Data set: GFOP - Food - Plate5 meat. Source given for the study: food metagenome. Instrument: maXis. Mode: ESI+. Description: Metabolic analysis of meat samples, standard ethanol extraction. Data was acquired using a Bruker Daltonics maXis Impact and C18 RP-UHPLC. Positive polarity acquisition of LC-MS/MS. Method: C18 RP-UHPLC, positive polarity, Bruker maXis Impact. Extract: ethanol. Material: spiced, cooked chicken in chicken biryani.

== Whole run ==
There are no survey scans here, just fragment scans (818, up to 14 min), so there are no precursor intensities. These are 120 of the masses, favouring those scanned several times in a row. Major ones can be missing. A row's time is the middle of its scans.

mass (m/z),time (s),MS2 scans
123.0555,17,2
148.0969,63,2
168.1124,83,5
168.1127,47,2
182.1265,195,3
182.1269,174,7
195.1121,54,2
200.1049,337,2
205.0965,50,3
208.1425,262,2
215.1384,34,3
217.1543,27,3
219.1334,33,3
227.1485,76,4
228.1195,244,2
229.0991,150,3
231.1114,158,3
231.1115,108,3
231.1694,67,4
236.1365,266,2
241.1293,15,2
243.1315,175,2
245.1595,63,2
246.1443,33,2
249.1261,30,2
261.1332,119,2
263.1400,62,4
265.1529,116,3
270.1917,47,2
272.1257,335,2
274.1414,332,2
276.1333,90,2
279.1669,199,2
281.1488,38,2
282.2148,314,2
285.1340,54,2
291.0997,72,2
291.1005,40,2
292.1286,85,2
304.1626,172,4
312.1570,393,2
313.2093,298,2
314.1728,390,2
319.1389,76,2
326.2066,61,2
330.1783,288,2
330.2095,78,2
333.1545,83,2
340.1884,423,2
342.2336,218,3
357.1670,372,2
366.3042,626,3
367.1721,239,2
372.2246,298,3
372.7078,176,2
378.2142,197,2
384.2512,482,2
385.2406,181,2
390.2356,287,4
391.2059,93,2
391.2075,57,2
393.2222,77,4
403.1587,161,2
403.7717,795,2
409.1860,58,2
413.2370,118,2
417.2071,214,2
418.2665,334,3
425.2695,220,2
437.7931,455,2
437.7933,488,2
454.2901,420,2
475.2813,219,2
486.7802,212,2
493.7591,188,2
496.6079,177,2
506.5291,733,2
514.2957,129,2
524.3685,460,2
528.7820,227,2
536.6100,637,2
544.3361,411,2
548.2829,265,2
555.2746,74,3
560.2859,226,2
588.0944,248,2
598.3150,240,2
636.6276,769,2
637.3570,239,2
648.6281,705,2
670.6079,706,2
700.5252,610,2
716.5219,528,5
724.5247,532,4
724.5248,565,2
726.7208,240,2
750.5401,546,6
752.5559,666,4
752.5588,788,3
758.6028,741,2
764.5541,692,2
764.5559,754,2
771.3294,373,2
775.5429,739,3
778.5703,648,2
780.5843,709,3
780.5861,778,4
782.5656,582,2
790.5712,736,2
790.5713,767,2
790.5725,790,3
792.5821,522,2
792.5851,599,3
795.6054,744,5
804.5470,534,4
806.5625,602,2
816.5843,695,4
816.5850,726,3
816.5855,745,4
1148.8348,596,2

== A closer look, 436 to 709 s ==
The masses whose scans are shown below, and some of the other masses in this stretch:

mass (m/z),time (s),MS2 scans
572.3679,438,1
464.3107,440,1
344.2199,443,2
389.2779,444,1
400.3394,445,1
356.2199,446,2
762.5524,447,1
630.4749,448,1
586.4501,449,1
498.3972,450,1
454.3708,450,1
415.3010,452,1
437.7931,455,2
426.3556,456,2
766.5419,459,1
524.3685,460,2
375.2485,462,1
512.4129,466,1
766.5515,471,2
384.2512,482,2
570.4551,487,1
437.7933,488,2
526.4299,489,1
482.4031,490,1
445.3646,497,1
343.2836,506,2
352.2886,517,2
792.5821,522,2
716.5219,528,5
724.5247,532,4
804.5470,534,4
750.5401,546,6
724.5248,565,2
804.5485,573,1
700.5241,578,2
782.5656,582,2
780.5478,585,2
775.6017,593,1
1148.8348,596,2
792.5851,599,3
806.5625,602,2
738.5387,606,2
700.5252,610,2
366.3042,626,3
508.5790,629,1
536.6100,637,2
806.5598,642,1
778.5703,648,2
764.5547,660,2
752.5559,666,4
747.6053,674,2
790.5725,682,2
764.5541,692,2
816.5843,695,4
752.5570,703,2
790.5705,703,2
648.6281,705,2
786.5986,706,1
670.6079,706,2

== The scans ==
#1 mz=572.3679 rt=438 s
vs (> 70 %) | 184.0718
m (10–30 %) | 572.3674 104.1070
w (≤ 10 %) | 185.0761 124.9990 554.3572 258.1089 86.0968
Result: Level 3: LPC 22:4 | C30H54NO7P | [M+H]+. Double-bond position and branching are not determined.
Peak formulas, by exact mass: 104.1070: C5H14NO+; 124.9990: C2H6O4P+; 184.0718: C5H15NO4P+; 554.3572: C30H53NO6P+; 572.3674: C30H55NO7P+ (precursor)

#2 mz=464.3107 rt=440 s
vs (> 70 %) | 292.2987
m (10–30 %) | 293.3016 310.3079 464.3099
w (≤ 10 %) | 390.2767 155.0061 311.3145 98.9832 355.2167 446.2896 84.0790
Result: Likely formula C23H46NO6P ([M+H]+, ion C23H47NO6P+). Likely class: Glycerophospholipids.
Possible structures for C23H46NO6P [M+H]+ (probability): CCCCCC=CCC=CCCCCCCCCNCCOP(=O)(O)OCC(O)CO (in silico) 14%; something else 86%
Peak formulas, by exact mass: 98.9832: H4O4P+; 292.2987: C20H38N+; 310.3079: C20H40NO+; 390.2767: C20H41NO4P+; 464.3099: C23H47NO6P+ (precursor)

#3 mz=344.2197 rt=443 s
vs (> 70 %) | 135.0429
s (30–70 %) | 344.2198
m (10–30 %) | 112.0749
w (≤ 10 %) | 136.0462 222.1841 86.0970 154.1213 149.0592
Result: Piperolein B, C21H29NO3, [M+H]+, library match (level 2). SMILES O=C(CCCCCCC=Cc1ccc2c(c1)OCO2)N1CCCCC1. Compound class: Organoheterocyclic compounds / Benzodioxoles.
Peak formulas, by exact mass: 86.0970: C5H12N+ (piece *N1CCCCC1); 112.0749: C6H10NO+ (piece *C(=O)N1CCCCC1); 135.0429: C8H7O2+; 154.1213: C9H16NO+ (piece *CCCC(=O)N1CCCCC1); 222.1841: C14H24NO+ (piece *C=CCCCCCCC(=O)N1CCCCC1); 344.2198: C21H30NO3+ (precursor)

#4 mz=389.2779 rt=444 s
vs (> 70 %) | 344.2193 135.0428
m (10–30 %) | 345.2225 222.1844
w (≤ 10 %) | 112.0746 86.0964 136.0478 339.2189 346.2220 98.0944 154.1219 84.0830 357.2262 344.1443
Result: Likely formula C23H33NO3 ([M+NH4]+, ion C23H37N2O3+). Likely class: Benzodioxoles.
Possible structures for C23H33NO3 [M+NH4]+ (probability): 11-(1,3-benzodioxol-5-yl)-1-piperidin-1-ylundec-10-en-1-one, O=C(CCCCCCCCC=Cc1ccc2c(c1)OCO2)N1CCCCC1 (in silico) 21%; something else 79%
Peak formulas, by exact mass: 86.0964: C5H12N+; 112.0746: C6H10NO+; 135.0428: C8H7O2+; 222.1844: C14H24NO+; 344.2193: C21H30NO3+

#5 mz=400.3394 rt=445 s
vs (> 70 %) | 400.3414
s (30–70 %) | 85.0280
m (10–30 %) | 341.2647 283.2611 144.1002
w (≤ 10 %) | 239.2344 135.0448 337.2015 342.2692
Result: CAR 16:0, C23H45NO4, [M+H]+; acylcarnitine by its class-specific fragments. The spectrum gives chain length, not branching or attachment site.
Peak formulas, by exact mass: 85.0280: C4H5O2+; 144.1002: C7H14NO2+; 239.2344: C16H31O+; 283.2611: C18H35O2+; 341.2647: C20H37O4+; 400.3414: C23H46NO4+ (precursor)

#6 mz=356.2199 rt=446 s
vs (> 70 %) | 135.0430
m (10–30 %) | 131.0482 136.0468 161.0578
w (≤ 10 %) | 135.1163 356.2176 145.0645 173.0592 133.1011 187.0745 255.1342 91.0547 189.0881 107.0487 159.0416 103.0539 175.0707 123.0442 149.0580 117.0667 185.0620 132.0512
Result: Ion formula C22H30NO3+; adduct and structure open. Likely class: Benzodioxoles.
Peak formulas, by exact mass: 131.0482: C9H7O+; 133.1011: C10H13+; 135.0430: C8H7O2+; 135.1163: C10H15+; 145.0645: C10H9O+; 161.0578: C10H9O2+; 173.0592: C11H9O2+; 356.2176: C22H30NO3+ (precursor)

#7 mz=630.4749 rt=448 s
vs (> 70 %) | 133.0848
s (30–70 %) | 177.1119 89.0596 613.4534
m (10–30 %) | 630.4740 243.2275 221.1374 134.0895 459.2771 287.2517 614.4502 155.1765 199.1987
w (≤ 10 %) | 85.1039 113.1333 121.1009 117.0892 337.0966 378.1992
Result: Likely formula C31H64O11 ([M+NH4]+, ion C31H68NO11+). Likely class: Organooxygen compounds.
Possible structures for C31H64O11 [M+NH4]+ (probability): CCCCCCCCCCCOCCOCCOCCOCCOCCOCCOCCOCCOCCOCCO 48%; something else 52%
Peak formulas, by exact mass: 89.0596: C4H9O2+; 117.0892: C6H13O2+; 121.1009: C9H13+; 133.0848: C6H13O3+; 177.1119: C8H17O4+; 221.1374: C10H21O5+; 459.2771: C20H43O11+; 613.4534: C31H65O11+; 630.4740: C31H68NO11+ (precursor)

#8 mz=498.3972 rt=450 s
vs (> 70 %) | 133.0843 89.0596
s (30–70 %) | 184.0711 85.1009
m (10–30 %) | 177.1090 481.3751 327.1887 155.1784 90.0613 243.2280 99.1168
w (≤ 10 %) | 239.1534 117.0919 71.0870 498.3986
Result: By mass alone: 155.1784 C11H23+, 99.1168 C7H15+, 89.0596 C4H9O2+, 85.1009 C6H13+. Often a marker: 89.0596 (polyethylene glycol unit); isomers are possible. No formula scored well. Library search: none.

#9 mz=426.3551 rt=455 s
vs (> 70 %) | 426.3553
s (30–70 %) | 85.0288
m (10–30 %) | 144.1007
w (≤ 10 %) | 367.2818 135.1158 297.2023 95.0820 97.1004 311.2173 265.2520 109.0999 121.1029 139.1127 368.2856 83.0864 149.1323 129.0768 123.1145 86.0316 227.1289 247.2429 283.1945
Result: acylcarnitine; CAR 18:1; C25H47NO4; [M+H]+. Double-bond position and branching are not determined.
Peak formulas, by exact mass: 85.0288: C4H5O2+; 97.1004: C7H13+; 135.1158: C10H15+; 144.1007: C7H14NO2+; 265.2520: C18H33O+; 297.2023: C17H29O4+; 367.2818: C22H39O4+; 426.3553: C25H48NO4+ (precursor)

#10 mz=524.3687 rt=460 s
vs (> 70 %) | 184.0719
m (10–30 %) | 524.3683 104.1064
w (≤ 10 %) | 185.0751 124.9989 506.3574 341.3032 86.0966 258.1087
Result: LPC 18:0, C26H54NO7P, [M+H]+; lysophosphatidylcholine by its class-specific fragments. The spectrum gives chain length, not branching or attachment site.
Peak formulas, by exact mass: 104.1064: C5H14NO+; 124.9989: C2H6O4P+; 184.0719: C5H15NO4P+; 341.3032: C21H41O3+; 506.3574: C26H53NO6P+; 524.3683: C26H55NO7P+ (precursor)

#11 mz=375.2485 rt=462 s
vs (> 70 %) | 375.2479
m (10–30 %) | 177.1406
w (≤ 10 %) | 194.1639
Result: Ion formula C21H36NaO4+; adduct and structure open. This ion alone may not settle the call.

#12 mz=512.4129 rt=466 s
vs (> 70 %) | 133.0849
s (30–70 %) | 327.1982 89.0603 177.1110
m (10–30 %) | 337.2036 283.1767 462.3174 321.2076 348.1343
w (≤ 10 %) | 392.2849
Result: Likely formula C26H54O8 ([M+NH4]+, ion C26H58NO8+). Likely class: Organooxygen compounds.
Possible structures for C26H54O8 [M+NH4]+ (probability): Dodecylheptaglycol, CCCCCCCCCCCCOCCOCCOCCOCCOCCOCCOCCO 28%; CCCCCCCCCCC(C)OCCOCCOCCOCCOCCOCCOCCO (in silico) 5%; something else 67%
Peak formulas, by exact mass: 89.0603: C4H9O2+; 133.0849: C6H13O3+; 177.1110: C8H17O4+; 327.1982: C14H31O8+

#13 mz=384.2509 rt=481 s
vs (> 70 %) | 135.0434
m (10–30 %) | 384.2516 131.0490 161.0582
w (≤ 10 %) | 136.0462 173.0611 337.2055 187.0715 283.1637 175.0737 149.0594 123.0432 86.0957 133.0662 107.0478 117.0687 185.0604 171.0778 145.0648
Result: [M+H]+ of guineensine (C24H33NO3); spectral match. CC(C)CNC(=O)C=CC=CCCCCCCC=Cc1ccc2c(c1)OCO2 Chain, branch and double-bond positions are not determined. (Organoheterocyclic compounds > Benzodioxoles).
Peak formulas, by exact mass: 86.0957: C5H12N+; 107.0478: C7H7O+; 117.0687: C9H9+; 123.0432: C7H7O2+; 131.0490: C9H7O+; 135.0434: C8H7O2+; 145.0648: C10H9O+; 149.0594: C9H9O2+; 161.0582: C10H9O2+; 175.0737: C11H11O2+; 185.0604: C12H9O2+; 384.2516: C24H34NO3+ (precursor)

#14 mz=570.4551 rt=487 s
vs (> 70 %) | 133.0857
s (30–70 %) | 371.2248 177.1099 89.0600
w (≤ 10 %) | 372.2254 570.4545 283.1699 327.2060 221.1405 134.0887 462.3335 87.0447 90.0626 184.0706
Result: Likely formula C29H60O9 ([M+NH4]+, ion C29H64NO9+). Likely class: Organooxygen compounds.
Possible structures for C29H60O9 [M+NH4]+ (probability): CCCCCCCCCCCC(C)OCCOCCOCCOCCOCCOCCOCCOCCO 26%; CCCCCCCCCCCCCOCCOCCOCCOCCOCCOCCOCCOCCO 14%; CCCCCCCCCCC(CC)OCCOCCOCCOCCOCCOCCOCCOCCO (in silico) 4%; CCCCCCC(CCCCCC)OCCOCCOCCOCCOCCOCCOCCOCCO (in silico) 3%; something else 53%
Peak formulas, by exact mass: 87.0447: C4H7O2+; 89.0600: C4H9O2+; 133.0857: C6H13O3+; 177.1099: C8H17O4+; 371.2248: C16H35O9+; 570.4545: C29H64NO9+ (precursor)

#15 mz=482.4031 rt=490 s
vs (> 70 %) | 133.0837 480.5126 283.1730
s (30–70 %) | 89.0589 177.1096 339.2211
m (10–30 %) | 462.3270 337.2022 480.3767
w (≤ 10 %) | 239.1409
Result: Ion formula C25H56NO7+; adduct and structure open. This scan alone may not settle the call. Much of the strong signal is not assigned to this ion.

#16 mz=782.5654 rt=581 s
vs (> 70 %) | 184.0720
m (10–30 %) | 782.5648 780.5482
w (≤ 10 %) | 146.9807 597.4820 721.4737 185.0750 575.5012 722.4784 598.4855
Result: Ion formula probably C44H81NO8P+. Likely class: Glycerophospholipids.
Peak formulas, by exact mass: 184.0720: C5H15NO4P+; 782.5648: C44H81NO8P+ (precursor)

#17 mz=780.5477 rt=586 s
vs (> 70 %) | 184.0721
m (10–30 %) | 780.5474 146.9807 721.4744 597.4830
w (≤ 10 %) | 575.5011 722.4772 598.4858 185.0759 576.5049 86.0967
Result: Ion formula probably C42H80NNaO8P+. Likely class: Glycerophospholipids.
Peak formulas, by exact mass: 146.9807: C2H5NaO4P+; 721.4744: C39H71NaO8P+; 780.5474: C42H80NNaO8P+ (precursor)

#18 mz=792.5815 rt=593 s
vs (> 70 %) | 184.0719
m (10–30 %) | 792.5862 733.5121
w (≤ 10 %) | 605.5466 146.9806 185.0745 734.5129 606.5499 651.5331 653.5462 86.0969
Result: Tentatively the lipid PC O-38:6 (C46H82NO7P, [M+H]+). This scan alone may not settle the call.
Peak formulas, by exact mass: 184.0719: C5H15NO4P+; 605.5466: C39H73O4+; 733.5121: C43H74O7P+; 734.5129: C42H73NO7P+; 792.5862: C46H83NO7P+ (precursor)

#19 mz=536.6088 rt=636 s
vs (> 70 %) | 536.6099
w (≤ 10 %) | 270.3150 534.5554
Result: Ion formula probably C37H78N+. This scan alone may not settle the call.
Possible structures for C37H77N [M+H]+ (probability): N-methyl-N-octadecyloctadecan-1-amine, CCCCCCCCCCCCCCCCCCN(C)CCCCCCCCCCCCCCCCCC 8%; 2-methyl-N-octadecyloctadecan-1-amine, CCCCCCCCCCCCCCCCCCNCC(C)CCCCCCCCCCCCCCCC 4%; something else 88%
Peak formulas, by exact mass: 270.3150: C18H40N+; 536.6099: C37H78N+ (precursor)

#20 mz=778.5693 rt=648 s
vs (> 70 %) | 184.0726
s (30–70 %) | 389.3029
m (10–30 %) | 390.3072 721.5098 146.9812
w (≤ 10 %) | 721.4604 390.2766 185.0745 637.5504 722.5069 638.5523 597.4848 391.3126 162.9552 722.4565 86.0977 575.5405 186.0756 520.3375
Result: Ion formula probably C45H81NO7P+. Likely class: Glycerophospholipids.
Peak formulas, by exact mass: 184.0726: C5H15NO4P+; 389.3029: C25H41O3+; 721.5098: C42H74O7P+; 722.5069: C41H73NO7P+

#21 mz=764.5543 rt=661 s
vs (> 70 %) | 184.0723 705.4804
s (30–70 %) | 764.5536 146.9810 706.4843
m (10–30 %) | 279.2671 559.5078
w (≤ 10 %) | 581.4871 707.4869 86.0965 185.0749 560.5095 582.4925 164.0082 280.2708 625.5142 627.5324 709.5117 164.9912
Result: Ion formula probably C42H80NNaO7P+.
Peak formulas, by exact mass: 86.0965: C5H12N+; 146.9810: C2H5NaO4P+; 279.2671: C19H35O+; 705.4804: C39H71NaO7P+; 764.5536: C42H80NNaO7P+ (precursor)

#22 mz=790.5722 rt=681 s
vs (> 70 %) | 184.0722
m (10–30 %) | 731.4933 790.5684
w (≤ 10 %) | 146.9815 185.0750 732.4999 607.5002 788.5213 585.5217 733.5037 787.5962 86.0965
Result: Ion formula probably C44H82NNaO7P+. Likely class: Glycerophospholipids.
Peak formulas, by exact mass: 146.9815: C2H5NaO4P+; 731.4933: C41H73NaO7P+; 790.5684: C44H82NNaO7P+ (precursor)

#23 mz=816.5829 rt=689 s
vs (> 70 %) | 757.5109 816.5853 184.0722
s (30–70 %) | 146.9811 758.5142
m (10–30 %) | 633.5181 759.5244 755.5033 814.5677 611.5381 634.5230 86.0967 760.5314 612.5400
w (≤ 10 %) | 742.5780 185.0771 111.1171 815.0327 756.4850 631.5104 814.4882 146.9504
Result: Ion formula probably C46H84NNaO7P+. Likely class: Glycerophospholipids.
Peak formulas, by exact mass: 86.0967: C5H12N+; 111.1171: C8H15+; 146.9811: C2H5NaO4P+; 612.5400: C35H76NNaO3P+; 742.5780: C44H82NNaO4P+; 757.5109: C43H75NaO7P+; 759.5244: C43H77NaO7P+; 816.5853: C46H84NNaO7P+ (precursor)

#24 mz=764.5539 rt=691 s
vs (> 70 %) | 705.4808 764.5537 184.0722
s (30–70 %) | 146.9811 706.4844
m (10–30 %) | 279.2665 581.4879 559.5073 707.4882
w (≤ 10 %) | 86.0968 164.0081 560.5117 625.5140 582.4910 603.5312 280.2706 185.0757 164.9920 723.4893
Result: Ion formula probably C42H80NNaO7P+.
Peak formulas, by exact mass: 86.0968: C5H12N+; 146.9811: C2H5NaO4P+; 164.0081: C2H8NNaO4P+; 705.4808: C39H71NaO7P+; 764.5537: C42H80NNaO7P+ (precursor)

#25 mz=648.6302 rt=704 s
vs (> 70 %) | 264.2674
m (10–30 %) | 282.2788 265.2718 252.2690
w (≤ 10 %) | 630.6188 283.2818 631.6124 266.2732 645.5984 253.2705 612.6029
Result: Tentatively the lipid Cer 42:2;O2 (C42H81NO3, [M+H]+).
Peak formulas, by exact mass: 252.2690: C17H34N+; 264.2674: C18H34N+; 282.2788: C18H36NO+; 630.6188: C42H80NO2+

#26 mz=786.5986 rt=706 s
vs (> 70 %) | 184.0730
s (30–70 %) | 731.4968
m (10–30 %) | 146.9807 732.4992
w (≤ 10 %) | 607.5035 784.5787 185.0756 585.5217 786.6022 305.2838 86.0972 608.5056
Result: Ion formula probably C44H85NO8P+. Likely class: Glycerophospholipids.
Peak formulas, by exact mass: 184.0730: C5H15NO4P+; 585.5217: C39H69O3+; 786.6022: C44H85NO8P+ (precursor)

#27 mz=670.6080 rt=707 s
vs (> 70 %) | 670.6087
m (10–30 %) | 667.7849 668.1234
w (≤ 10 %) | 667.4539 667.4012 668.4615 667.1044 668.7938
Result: Elutes with scan 25, and the two masses fit one molecule, C42H81NO3, as [M+H]+ there and [M+Na]+ here. The ion is then C42H81NNaO3+.

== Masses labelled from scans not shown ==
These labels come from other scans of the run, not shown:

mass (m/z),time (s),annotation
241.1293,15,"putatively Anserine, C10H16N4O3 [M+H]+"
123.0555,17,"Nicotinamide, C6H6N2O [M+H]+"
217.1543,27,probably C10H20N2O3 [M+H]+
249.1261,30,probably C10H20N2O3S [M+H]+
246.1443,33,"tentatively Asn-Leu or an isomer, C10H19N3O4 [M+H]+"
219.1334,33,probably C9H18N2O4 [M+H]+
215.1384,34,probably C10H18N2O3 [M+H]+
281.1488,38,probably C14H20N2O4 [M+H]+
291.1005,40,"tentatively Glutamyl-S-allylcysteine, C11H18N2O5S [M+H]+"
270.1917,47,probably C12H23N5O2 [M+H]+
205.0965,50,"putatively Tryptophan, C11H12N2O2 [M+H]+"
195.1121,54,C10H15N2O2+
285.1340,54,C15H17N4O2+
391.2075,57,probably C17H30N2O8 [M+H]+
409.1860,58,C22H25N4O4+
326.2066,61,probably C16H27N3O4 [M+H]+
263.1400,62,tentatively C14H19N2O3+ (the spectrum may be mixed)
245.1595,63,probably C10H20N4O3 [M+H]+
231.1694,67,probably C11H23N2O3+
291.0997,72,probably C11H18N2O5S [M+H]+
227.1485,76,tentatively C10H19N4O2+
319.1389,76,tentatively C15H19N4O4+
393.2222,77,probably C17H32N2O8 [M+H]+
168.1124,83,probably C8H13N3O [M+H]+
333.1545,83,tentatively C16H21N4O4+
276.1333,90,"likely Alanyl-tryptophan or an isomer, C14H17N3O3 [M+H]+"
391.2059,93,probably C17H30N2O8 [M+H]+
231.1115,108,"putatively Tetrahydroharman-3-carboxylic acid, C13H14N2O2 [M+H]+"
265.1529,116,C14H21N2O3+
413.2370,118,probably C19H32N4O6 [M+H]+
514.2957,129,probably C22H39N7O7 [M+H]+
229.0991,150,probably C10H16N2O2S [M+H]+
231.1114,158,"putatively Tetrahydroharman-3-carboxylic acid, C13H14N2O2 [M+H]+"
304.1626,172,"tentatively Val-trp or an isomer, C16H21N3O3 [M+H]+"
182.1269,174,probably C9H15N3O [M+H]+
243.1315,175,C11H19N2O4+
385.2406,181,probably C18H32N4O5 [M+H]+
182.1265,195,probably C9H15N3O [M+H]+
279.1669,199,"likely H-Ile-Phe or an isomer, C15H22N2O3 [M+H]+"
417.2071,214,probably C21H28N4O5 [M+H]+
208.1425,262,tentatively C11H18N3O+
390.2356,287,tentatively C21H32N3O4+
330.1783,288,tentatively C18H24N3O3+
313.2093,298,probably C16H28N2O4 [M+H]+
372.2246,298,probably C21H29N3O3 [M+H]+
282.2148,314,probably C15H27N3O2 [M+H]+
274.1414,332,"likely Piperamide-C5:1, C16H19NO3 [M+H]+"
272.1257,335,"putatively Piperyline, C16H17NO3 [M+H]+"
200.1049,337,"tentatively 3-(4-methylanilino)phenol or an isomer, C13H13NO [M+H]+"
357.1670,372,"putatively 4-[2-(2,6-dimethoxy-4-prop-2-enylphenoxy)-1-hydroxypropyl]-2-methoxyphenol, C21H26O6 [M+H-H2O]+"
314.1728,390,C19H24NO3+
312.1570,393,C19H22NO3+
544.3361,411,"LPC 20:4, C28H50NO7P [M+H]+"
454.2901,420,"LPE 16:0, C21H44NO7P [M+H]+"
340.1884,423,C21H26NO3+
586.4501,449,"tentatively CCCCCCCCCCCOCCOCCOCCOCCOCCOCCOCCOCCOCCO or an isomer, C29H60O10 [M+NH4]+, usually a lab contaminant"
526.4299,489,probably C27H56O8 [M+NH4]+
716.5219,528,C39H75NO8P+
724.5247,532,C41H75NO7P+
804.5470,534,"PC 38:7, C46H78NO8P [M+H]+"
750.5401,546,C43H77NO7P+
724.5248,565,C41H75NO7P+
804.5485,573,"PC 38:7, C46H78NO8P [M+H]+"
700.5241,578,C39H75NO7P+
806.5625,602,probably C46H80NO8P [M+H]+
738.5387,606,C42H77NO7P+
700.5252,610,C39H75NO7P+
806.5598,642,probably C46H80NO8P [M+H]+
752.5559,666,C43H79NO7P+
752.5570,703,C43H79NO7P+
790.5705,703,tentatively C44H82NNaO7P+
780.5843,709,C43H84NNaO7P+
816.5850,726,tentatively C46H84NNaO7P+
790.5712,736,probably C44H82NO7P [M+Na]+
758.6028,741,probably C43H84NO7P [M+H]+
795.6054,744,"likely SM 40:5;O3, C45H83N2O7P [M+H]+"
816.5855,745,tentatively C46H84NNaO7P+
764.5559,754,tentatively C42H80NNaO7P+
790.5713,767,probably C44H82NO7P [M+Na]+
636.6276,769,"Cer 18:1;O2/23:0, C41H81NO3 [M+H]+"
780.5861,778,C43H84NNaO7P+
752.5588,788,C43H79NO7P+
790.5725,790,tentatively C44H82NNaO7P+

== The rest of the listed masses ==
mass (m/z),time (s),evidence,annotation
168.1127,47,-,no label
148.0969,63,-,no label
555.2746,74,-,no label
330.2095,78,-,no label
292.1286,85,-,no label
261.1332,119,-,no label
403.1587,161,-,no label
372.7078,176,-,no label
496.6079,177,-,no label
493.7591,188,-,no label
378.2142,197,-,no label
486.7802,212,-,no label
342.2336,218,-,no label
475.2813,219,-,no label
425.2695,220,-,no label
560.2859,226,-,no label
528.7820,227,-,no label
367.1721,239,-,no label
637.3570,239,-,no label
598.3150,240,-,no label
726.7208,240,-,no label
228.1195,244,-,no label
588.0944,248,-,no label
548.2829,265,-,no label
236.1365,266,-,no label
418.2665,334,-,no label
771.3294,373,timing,probably [2M+Na]+ of the molecule that gives 357.1670 (C21H26O6)
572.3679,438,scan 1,"LPC 22:4, C30H54NO7P [M+H]+"
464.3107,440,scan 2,probably C23H46NO6P [M+H]+
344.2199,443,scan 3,"putatively Piperolein B, C21H29NO3 [M+H]+"
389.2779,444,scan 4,probably C23H33NO3 [M+NH4]+
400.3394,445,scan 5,"CAR 16:0, C23H45NO4 [M+H]+"
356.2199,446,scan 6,C22H30NO3+
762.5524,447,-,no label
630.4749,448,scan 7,probably C31H64O11 [M+NH4]+
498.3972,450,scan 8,no label
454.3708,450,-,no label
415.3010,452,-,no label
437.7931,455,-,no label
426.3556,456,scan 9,"CAR 18:1, C25H47NO4 [M+H]+"
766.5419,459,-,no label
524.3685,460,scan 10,"LPC 18:0, C26H54NO7P [M+H]+"
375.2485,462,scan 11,probably C21H36NaO4+
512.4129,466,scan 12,probably C26H54O8 [M+NH4]+
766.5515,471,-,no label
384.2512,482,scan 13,"putatively guineensine or an isomer, C24H33NO3 [M+H]+"
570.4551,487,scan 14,probably C29H60O9 [M+NH4]+
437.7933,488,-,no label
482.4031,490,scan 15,probably C25H56NO7+ (the spectrum may be mixed)
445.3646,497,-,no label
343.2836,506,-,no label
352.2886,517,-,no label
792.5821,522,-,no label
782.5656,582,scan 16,tentatively C44H81NO8P+
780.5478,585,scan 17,tentatively C42H80NNaO8P+
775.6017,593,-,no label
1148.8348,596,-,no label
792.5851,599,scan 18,"tentatively PC O-38:6, C46H82NO7P [M+H]+"
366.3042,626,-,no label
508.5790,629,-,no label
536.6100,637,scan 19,tentatively C37H78N+
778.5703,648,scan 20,tentatively C45H81NO7P+
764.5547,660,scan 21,tentatively C42H80NNaO7P+
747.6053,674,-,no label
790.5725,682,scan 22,tentatively C44H82NNaO7P+
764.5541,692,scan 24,tentatively C42H80NNaO7P+
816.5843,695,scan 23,tentatively C46H84NNaO7P+
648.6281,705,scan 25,"tentatively Cer 42:2;O2, C42H81NO3 [M+H]+"
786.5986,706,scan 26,tentatively C44H85NO8P+
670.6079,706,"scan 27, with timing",probably [M+Na]+ of the molecule that gives 648.6281 (tentatively Cer 42:2;O2)
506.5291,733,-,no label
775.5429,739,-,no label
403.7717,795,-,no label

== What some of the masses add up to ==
- At 372 s, 2 masses probably come from one molecule, putatively 4-[2-(2,6-dimethoxy-4-prop-2-enylphenoxy)-1-hydroxypropyl]-2-methoxyphenol (C21H26O6): 357.1670 [M+H-H2O]+ and 771.3294 [2M+Na]+.
- At 705 s, 2 masses probably come from one molecule, tentatively Cer 42:2;O2 (C42H81NO3): 648.6281 [M+H]+ and 670.6079 [M+Na]+.